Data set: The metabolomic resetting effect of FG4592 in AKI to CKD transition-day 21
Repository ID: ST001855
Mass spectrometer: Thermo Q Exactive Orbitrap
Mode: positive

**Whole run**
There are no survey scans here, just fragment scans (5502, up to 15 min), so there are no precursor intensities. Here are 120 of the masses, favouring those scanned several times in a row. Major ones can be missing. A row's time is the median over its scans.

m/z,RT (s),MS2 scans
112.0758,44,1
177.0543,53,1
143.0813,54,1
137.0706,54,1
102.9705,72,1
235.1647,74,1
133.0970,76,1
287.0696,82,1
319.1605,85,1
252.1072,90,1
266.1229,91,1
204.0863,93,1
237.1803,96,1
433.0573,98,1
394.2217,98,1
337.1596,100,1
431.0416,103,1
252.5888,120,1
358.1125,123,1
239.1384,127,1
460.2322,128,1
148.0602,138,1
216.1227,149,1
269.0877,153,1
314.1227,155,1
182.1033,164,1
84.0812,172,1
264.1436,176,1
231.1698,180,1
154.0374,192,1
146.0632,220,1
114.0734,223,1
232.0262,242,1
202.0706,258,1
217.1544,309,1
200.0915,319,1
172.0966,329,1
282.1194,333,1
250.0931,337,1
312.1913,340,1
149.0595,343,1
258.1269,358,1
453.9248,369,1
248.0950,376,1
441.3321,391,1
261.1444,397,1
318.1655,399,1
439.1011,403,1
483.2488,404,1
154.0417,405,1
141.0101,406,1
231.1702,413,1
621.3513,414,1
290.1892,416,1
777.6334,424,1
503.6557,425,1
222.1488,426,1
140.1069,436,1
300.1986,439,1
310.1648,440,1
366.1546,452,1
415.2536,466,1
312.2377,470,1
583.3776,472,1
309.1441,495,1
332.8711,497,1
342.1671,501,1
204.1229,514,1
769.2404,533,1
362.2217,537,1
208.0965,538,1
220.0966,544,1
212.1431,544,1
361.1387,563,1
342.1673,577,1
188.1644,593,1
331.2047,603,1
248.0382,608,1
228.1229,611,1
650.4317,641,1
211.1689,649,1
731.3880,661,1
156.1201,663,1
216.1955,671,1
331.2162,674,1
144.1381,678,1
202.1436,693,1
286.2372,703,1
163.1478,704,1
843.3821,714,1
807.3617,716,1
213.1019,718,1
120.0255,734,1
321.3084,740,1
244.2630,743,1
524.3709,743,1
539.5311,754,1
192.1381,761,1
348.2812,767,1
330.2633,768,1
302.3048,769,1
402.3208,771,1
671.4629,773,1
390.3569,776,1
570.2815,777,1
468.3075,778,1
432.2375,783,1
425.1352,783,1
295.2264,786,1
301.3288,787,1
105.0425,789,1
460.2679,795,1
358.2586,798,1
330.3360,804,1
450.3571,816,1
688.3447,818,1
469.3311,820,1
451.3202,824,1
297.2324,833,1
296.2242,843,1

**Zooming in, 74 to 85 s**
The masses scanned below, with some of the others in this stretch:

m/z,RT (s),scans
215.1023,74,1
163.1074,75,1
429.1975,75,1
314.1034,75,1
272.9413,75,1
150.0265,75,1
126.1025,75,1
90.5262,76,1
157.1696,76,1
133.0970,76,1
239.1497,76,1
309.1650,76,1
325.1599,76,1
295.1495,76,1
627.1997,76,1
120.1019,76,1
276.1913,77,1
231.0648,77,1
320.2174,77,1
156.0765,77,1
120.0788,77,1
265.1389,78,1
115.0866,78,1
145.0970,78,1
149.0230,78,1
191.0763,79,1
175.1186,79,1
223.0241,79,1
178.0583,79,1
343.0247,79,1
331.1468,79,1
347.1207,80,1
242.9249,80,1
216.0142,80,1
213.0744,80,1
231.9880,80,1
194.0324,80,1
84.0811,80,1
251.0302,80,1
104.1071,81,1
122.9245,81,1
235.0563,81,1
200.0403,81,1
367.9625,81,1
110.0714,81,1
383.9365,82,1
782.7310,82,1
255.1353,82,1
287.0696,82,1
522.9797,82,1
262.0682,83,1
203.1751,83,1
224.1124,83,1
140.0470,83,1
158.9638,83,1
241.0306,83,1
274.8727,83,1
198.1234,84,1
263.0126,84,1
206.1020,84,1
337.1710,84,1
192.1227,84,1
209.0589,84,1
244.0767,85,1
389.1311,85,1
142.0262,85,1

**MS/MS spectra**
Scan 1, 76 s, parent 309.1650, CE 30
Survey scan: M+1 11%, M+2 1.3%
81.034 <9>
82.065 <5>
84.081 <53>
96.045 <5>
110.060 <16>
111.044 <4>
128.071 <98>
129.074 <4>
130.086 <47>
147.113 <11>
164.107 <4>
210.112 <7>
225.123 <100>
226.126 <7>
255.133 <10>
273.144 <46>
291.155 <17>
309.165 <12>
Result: [M+H]+, C12H24N2O7, OC(CO)C(O)C(O)C(=O)CNCCCCC(N)C(=O)O, fructosyl-lysine [level 2] Isomers are not excluded.
Peaks:
- 81.034 C5H5O+
- 82.065 C5H8N+
- 84.081 C5H10N+
- 96.045 C5H6NO+
- 110.060 C6H8NO+
- 111.044 C6H7O2+
- 128.071 C6H10NO2+
- 130.086 C6H12NO2+ (piece *CCCCC(N)C(=O)O)
- 147.113 C6H15N2O2+ (piece *NCCCCC(N)C(=O)O)
- 164.107 C10H14NO+
- 225.123 C11H17N2O3+
- 255.133 C12H19N2O4+
- 273.144 C12H21N2O5+
- 291.155 C12H23N2O6+
- 309.165 precursor

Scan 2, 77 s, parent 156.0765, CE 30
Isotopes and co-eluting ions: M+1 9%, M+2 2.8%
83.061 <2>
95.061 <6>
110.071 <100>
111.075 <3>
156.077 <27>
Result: Best structure, with high confidence: histidine, NC(Cc1c[nH]cn1)C(=O)O (C6H9N3O2, [M+H]+).
Possible structures for C6H9N3O2 [M+H]+ (probability):
- histidine, NC(Cc1c[nH]cn1)C(=O)O 0.91
- other 0.09
Peaks:
- 95.061 C5H7N2+
- 110.071 C5H8N3+ histidine immonium
- 156.077 precursor

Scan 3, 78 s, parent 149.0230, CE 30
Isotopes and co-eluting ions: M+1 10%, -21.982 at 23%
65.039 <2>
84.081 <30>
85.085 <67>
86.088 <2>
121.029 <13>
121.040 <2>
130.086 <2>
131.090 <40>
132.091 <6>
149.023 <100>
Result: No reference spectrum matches. Formula: undetermined. Losses from the precursor: CO to 121.029.

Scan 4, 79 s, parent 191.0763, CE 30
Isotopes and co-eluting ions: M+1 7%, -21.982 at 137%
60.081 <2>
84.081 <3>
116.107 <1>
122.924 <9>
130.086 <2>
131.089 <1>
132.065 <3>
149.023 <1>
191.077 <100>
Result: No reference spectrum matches. Formula: undetermined.

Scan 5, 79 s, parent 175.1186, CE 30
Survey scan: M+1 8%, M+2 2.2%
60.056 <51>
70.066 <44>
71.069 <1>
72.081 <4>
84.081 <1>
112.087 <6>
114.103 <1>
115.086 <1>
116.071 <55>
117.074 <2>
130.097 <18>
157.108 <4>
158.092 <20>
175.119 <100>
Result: [M+H]+ of Arginine (C6H14N4O2); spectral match. N=C(N)NCCCC(N)C(=O)O.
Peaks:
- 70.066 C4H8N+
- 72.081 C4H10N+
- 112.087 C5H10N3+
- 114.103 C5H12N3+
- 115.086 C5H11N2O+
- 116.071 C5H10NO2+ (piece *CCCC(N)C(=O)O)
- 130.097 C5H12N3O+
- 157.108 C6H13N4O+
- 158.092 C6H12N3O2+
- 175.119 precursor

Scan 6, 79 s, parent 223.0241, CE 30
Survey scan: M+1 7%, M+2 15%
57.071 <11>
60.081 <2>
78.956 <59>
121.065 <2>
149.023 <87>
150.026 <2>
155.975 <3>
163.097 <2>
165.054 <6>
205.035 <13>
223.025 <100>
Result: Ion formula probably C10H7O6+.
Peaks:
- 149.023 C8H5O3+
- 223.025 precursor

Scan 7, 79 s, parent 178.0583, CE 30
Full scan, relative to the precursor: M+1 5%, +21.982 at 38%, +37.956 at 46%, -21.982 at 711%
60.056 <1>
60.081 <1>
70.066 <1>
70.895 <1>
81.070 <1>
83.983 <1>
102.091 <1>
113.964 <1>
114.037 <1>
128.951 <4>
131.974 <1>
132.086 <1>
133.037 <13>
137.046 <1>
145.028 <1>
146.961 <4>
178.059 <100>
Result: Comes out with scan 2, and together they fit one molecule, C6H9N3O2, as [M+H]+ there and [M+Na]+ here. Tentatively histidine, NC(Cc1c[nH]cn1)C(=O)O or a related isomer (C6H9N3O2, [M+Na]+).
Possible structures for C6H9N3O2 [M+Na]+ (probability):
- histidine, NC(Cc1c[nH]cn1)C(=O)O 0.45
- NC(Cc1cn2n1C2)C(=O)O 0.03
- other 0.52
Peaks:
- 70.066 C4H8N+
- 133.037 C5H6N2NaO+
- 178.059 precursor

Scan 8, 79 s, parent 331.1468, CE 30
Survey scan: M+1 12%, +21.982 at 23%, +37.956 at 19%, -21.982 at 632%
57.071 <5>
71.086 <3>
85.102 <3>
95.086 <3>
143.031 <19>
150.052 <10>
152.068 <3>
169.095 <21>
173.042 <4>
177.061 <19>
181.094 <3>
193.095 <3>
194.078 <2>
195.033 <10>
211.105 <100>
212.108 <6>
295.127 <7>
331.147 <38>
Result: Comes out with scan 1, and together they fit one molecule, C12H24N2O7, as [M+H]+ there and [M+Na]+ here. That would make the ion C12H24N2NaO7+.
Possible structures for C12H24N2O7 [M+Na]+ (probability):
- NC(CCCCNC(C=O)C(O)C(O)C(O)CO)C(=O)O 0.16
- NC(CCCCNC1OC(CO)C(O)C(O)C1O)C(=O)O 0.08
- NCCCCC(NC(C=O)C(O)C(O)C(O)CO)C(=O)O (in silico) 0.05
- Glucoselysine, NC(CCCCNC1C(O)OC(CO)C(O)C1O)C(=O)O 0.03
- other 0.68
Peaks:
- 57.071 C4H9+
- 143.031 C4H8NaO4+
- 150.052 C6H9NNaO2+
- 169.095 C6H14N2NaO2+
- 211.105 C8H16N2NaO3+
- 331.147 precursor

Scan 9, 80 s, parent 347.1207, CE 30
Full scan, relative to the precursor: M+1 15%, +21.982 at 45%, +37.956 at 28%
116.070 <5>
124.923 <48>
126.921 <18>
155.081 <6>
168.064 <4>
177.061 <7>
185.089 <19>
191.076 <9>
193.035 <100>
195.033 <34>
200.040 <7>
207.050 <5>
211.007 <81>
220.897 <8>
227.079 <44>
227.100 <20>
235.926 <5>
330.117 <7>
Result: Appears at about the same time as scan 1, and the two masses fit one molecule, C12H24N2O7, as [M+H]+ there and [M+K]+ here. So this ion is probably C12H24KN2O7+.

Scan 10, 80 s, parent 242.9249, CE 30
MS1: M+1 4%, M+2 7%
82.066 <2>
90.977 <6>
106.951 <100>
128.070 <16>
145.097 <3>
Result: Likely inorganic or metal-containing ion.

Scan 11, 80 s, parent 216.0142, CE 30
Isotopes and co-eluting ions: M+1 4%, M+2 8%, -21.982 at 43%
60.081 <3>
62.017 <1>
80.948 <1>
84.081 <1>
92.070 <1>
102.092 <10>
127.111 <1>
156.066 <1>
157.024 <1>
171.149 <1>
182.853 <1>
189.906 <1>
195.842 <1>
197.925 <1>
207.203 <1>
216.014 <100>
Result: Composition C6H8KN3NaO2+; not identified further. This ion alone may not settle the call.

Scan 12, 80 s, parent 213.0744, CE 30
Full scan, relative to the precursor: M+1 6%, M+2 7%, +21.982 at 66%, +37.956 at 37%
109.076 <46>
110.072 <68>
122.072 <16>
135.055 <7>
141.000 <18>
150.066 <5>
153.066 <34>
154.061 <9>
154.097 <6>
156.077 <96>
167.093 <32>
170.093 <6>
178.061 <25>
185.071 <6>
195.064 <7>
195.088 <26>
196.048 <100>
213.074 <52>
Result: Elutes with scan 5, and together they fit one molecule, C6H14N4O2, as [M+H]+ there and [M+K]+ here. Tentatively Arginine, NC(N)=NCCCC(N)C(=O)O (C6H14N4O2, [M+K]+). This ion alone may not settle the call.
Peaks:
- 109.076 C6H9N2+
- 110.072 C5H8N3+
- 122.072 C6H8N3+
- 156.077 C6H10N3O2+
- 195.064 C6H12KN4O+
- 196.048 C6H11KN3O2+
- 213.074 precursor

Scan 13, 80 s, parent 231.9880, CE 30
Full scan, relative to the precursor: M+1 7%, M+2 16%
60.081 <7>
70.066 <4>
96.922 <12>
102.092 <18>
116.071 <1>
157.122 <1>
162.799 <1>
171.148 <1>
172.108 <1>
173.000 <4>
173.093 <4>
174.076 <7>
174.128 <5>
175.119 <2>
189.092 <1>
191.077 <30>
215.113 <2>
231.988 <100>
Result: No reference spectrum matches. Formula: undetermined.

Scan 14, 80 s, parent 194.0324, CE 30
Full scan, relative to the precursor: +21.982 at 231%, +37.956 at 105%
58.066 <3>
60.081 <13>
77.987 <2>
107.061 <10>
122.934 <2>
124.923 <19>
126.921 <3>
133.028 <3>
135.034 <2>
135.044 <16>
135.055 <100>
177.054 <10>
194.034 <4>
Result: Elutes with scan 2, and together they fit one molecule, C6H9N3O2, as [M+H]+ there and [M+K]+ here. That would make the ion C6H9KN3O2+.

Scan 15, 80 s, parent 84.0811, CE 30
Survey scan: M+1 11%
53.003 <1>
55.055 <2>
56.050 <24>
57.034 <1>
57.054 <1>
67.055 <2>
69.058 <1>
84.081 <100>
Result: Composition C5H10N+; not identified further.
Possible structures (probability):
- Prolinol, OCC1CCCN1 as [M+H-H2O]+ 0.24
- piperidin-3-ol, OC1CCCNC1 as [M+H-H2O]+ 0.10
- Tetrahydropyridine, C1=CNCCC1 as [M+H]+ 0.05
- other 0.61
Peaks:
- 55.055 C4H7+
- 56.050 C3H6N+
- 67.055 C5H7+
- 84.081 precursor

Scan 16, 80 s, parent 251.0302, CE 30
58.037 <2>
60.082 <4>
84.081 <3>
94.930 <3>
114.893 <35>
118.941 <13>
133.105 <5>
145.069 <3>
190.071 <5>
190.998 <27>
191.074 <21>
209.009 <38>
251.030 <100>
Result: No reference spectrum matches. Formula: undetermined.

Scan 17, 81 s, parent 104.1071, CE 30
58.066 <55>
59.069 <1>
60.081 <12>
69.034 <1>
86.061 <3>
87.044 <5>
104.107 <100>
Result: Composition C5H14NO+; not identified further. Likely class: Organonitrogen compounds.
Peaks:
- 58.066 C3H8N+
- 60.081 C3H10N+
- 104.107 precursor

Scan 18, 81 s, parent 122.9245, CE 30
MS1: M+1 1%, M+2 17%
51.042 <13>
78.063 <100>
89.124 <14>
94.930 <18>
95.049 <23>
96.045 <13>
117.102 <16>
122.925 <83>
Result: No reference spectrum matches. Formula: undetermined. Losses from the precursor: CO to 94.930.

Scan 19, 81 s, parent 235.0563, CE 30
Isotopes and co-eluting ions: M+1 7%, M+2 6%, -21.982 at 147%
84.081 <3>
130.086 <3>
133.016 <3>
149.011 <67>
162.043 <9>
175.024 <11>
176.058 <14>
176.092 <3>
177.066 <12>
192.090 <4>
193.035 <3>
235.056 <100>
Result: Composition C6H13KN4NaO2+; not identified further. This ion alone may not settle the call.
Peaks:
- 133.016 C5H6KN2+
- 149.011 C5H6KN2O+
- 162.043 C6H9KN3+
- 175.024 C5H9KN2NaO+
- 193.035 C5H11KN2NaO2+
- 235.056 precursor

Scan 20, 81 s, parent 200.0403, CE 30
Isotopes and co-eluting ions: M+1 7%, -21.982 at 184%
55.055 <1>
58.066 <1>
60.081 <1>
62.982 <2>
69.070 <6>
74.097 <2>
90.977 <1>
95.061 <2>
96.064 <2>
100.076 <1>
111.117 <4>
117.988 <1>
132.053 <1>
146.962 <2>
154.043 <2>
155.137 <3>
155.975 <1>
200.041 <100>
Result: Elutes with scan 2, and the two masses fit one molecule, C6H9N3O2, as [M+H]+ there and [M+2Na-H]+ here. Without that clue: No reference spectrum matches. Formula: undetermined. Fragments with one fitting formula: 55.055 C4H7+.

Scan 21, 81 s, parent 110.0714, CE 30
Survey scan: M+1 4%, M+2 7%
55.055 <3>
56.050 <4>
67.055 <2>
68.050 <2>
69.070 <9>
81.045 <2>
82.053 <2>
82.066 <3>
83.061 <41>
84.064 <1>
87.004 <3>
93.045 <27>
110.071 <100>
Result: Composition C5H8N3+; not identified further.
Peaks:
- 55.055 C4H7+
- 56.050 C3H6N+
- 68.050 C4H6N+
- 81.045 C4H5N2+
- 83.061 C4H7N2+
- 93.045 C5H5N2+
- 110.071 precursor

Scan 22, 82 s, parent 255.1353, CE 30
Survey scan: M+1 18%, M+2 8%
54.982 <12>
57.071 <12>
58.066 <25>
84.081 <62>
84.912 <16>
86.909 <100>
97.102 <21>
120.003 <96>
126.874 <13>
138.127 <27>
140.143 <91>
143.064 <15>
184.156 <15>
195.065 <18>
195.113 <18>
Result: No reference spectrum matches. Formula: undetermined. Fragments with one fitting formula: 140.143 C9H18N+, 138.127 C9H16N+, 97.102 C7H13+, 84.081 C5H10N+. Possible markers: 84.081 (lysine or pipecolate immonium).

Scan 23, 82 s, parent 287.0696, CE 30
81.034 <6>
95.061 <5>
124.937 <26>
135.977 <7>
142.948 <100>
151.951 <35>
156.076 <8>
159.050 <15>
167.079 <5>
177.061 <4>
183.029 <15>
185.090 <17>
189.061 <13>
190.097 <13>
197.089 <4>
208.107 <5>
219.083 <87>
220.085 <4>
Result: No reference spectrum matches. Formula: undetermined. Fragments with one fitting formula: 81.034 C5H5O+. The spectrum may be mixed.

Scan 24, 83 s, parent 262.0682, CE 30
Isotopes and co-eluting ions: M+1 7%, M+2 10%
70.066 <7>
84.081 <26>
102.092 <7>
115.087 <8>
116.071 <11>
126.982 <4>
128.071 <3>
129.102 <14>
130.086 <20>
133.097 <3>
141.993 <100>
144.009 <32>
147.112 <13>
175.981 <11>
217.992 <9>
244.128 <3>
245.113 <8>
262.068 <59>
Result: Composition C8H17KNO6+; not identified further. This ion alone may not settle the call.

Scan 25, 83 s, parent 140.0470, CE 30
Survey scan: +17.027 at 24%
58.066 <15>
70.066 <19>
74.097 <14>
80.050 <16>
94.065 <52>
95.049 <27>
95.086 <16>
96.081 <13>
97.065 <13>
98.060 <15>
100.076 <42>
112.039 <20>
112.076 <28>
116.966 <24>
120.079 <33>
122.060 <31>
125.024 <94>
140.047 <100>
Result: Ion formula probably C5H11KNO+. This ion alone may not settle the call.

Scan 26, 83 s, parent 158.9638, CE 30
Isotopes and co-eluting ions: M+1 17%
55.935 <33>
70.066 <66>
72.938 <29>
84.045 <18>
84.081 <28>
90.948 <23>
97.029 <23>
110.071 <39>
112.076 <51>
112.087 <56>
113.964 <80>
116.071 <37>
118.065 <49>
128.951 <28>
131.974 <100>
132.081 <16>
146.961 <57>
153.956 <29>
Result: Likely salt cluster ion. This scan alone may not settle the call.

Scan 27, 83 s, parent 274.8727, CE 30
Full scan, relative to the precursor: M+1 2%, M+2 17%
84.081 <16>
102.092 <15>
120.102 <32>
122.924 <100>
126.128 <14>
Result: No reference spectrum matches. Formula: undetermined.

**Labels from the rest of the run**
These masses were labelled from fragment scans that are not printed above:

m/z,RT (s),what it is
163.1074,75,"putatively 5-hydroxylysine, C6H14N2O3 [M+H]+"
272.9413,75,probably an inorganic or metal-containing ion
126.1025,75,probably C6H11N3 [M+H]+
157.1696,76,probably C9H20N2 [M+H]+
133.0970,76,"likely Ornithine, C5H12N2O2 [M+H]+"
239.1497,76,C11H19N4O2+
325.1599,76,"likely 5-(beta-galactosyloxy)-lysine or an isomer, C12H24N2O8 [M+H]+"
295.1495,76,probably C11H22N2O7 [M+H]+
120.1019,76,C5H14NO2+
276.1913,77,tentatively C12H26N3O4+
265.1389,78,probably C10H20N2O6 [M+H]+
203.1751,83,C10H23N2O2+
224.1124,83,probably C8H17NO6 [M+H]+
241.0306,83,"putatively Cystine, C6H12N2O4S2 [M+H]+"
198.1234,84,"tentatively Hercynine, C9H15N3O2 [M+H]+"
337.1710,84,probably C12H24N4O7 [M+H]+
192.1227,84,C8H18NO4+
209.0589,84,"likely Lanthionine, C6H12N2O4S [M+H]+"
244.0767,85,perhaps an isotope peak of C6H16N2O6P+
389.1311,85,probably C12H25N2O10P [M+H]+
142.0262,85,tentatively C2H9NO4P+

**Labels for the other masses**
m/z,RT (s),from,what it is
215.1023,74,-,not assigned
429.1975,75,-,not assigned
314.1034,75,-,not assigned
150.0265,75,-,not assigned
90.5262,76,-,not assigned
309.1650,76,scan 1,"putatively fructosyl-lysine, C12H24N2O7 [M+H]+"
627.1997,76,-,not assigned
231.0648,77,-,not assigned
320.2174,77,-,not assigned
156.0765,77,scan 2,"histidine, C6H9N3O2 [M+H]+"
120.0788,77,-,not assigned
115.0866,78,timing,probably [M+H-H2O]+ of the molecule that gives 133.0970 (likely Ornithine)
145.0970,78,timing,probably [M+H-H2O]+ of the molecule that gives 163.1074 (putatively 5-hydroxylysine)
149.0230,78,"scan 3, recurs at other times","not assigned (perhaps background, or a peak's tail)"
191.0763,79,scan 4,not assigned
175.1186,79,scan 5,"putatively Arginine, C6H14N4O2 [M+H]+"
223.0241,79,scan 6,tentatively C10H7O6+
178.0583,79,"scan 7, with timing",probably [M+Na]+ of the molecule that gives 156.0765 (histidine)
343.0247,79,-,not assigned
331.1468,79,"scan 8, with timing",probably [M+Na]+ of the molecule that gives 309.1650 (putatively fructosyl-lysine)
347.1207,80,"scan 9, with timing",probably [M+K]+ of the molecule that gives 309.1650 (putatively fructosyl-lysine)
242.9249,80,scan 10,probably an inorganic or metal-containing ion
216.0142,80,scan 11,probably C6H8KN3NaO2+
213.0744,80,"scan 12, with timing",probably [M+K]+ of the molecule that gives 175.1186 (putatively Arginine)
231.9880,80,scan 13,not assigned
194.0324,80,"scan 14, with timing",probably [M+K]+ of the molecule that gives 156.0765 (histidine)
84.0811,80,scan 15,C5H10N+
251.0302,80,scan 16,not assigned
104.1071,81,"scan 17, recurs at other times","C5H14NO+ (perhaps background, or a peak's tail)"
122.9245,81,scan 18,not assigned
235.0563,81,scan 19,probably C6H13KN4NaO2+
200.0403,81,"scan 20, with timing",probably [M+2Na-H]+ of the molecule that gives 156.0765 (histidine)
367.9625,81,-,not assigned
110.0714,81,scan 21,C5H8N3+
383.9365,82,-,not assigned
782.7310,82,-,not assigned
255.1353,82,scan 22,not assigned
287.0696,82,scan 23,not assigned
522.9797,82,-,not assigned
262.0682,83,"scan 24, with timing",probably [M+K]+ of the molecule that gives 224.1124 (C8H17NO6)
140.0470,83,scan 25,tentatively C5H11KNO+
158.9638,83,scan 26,probably a salt cluster ion
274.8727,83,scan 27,not assigned
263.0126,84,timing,probably [M+Na]+ of the molecule that gives 241.0306 (putatively Cystine)
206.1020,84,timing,probably [M+H-H2O]+ of the molecule that gives 224.1124 (C8H17NO6)

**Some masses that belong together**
- At 75 s, 2 masses probably come from one molecule, putatively 5-hydroxylysine (C6H14N2O3): 163.1074 [M+H]+ and 145.0970 [M+H-H2O]+.
- At 76 s, 2 masses probably come from one molecule, likely Ornithine (C5H12N2O2): 133.0970 [M+H]+ and 115.0866 [M+H-H2O]+.
- At 76 s, 3 masses probably come from one molecule, putatively fructosyl-lysine (C12H24N2O7): 309.1650 [M+H]+, 331.1468 [M+Na]+ and 347.1207 [M+K]+.
- At 77 s, 4 masses probably come from one molecule, histidine (C6H9N3O2): 156.0765 [M+H]+, 178.0583 [M+Na]+, 194.0324 [M+K]+ and 200.0403 [M+2Na-H]+.
- At 79 s, 2 masses probably come from one molecule, putatively Arginine (C6H14N4O2): 175.1186 [M+H]+ and 213.0744 [M+K]+.
- At 83 s, 3 masses probably come from one molecule, C8H17NO6: 224.1124 [M+H]+, 262.0682 [M+K]+ and 206.1020 [M+H-H2O]+.
- At 83 s, 2 masses probably come from one molecule, putatively Cystine (C6H12N2O4S2): 241.0306 [M+H]+ and 263.0126 [M+Na]+.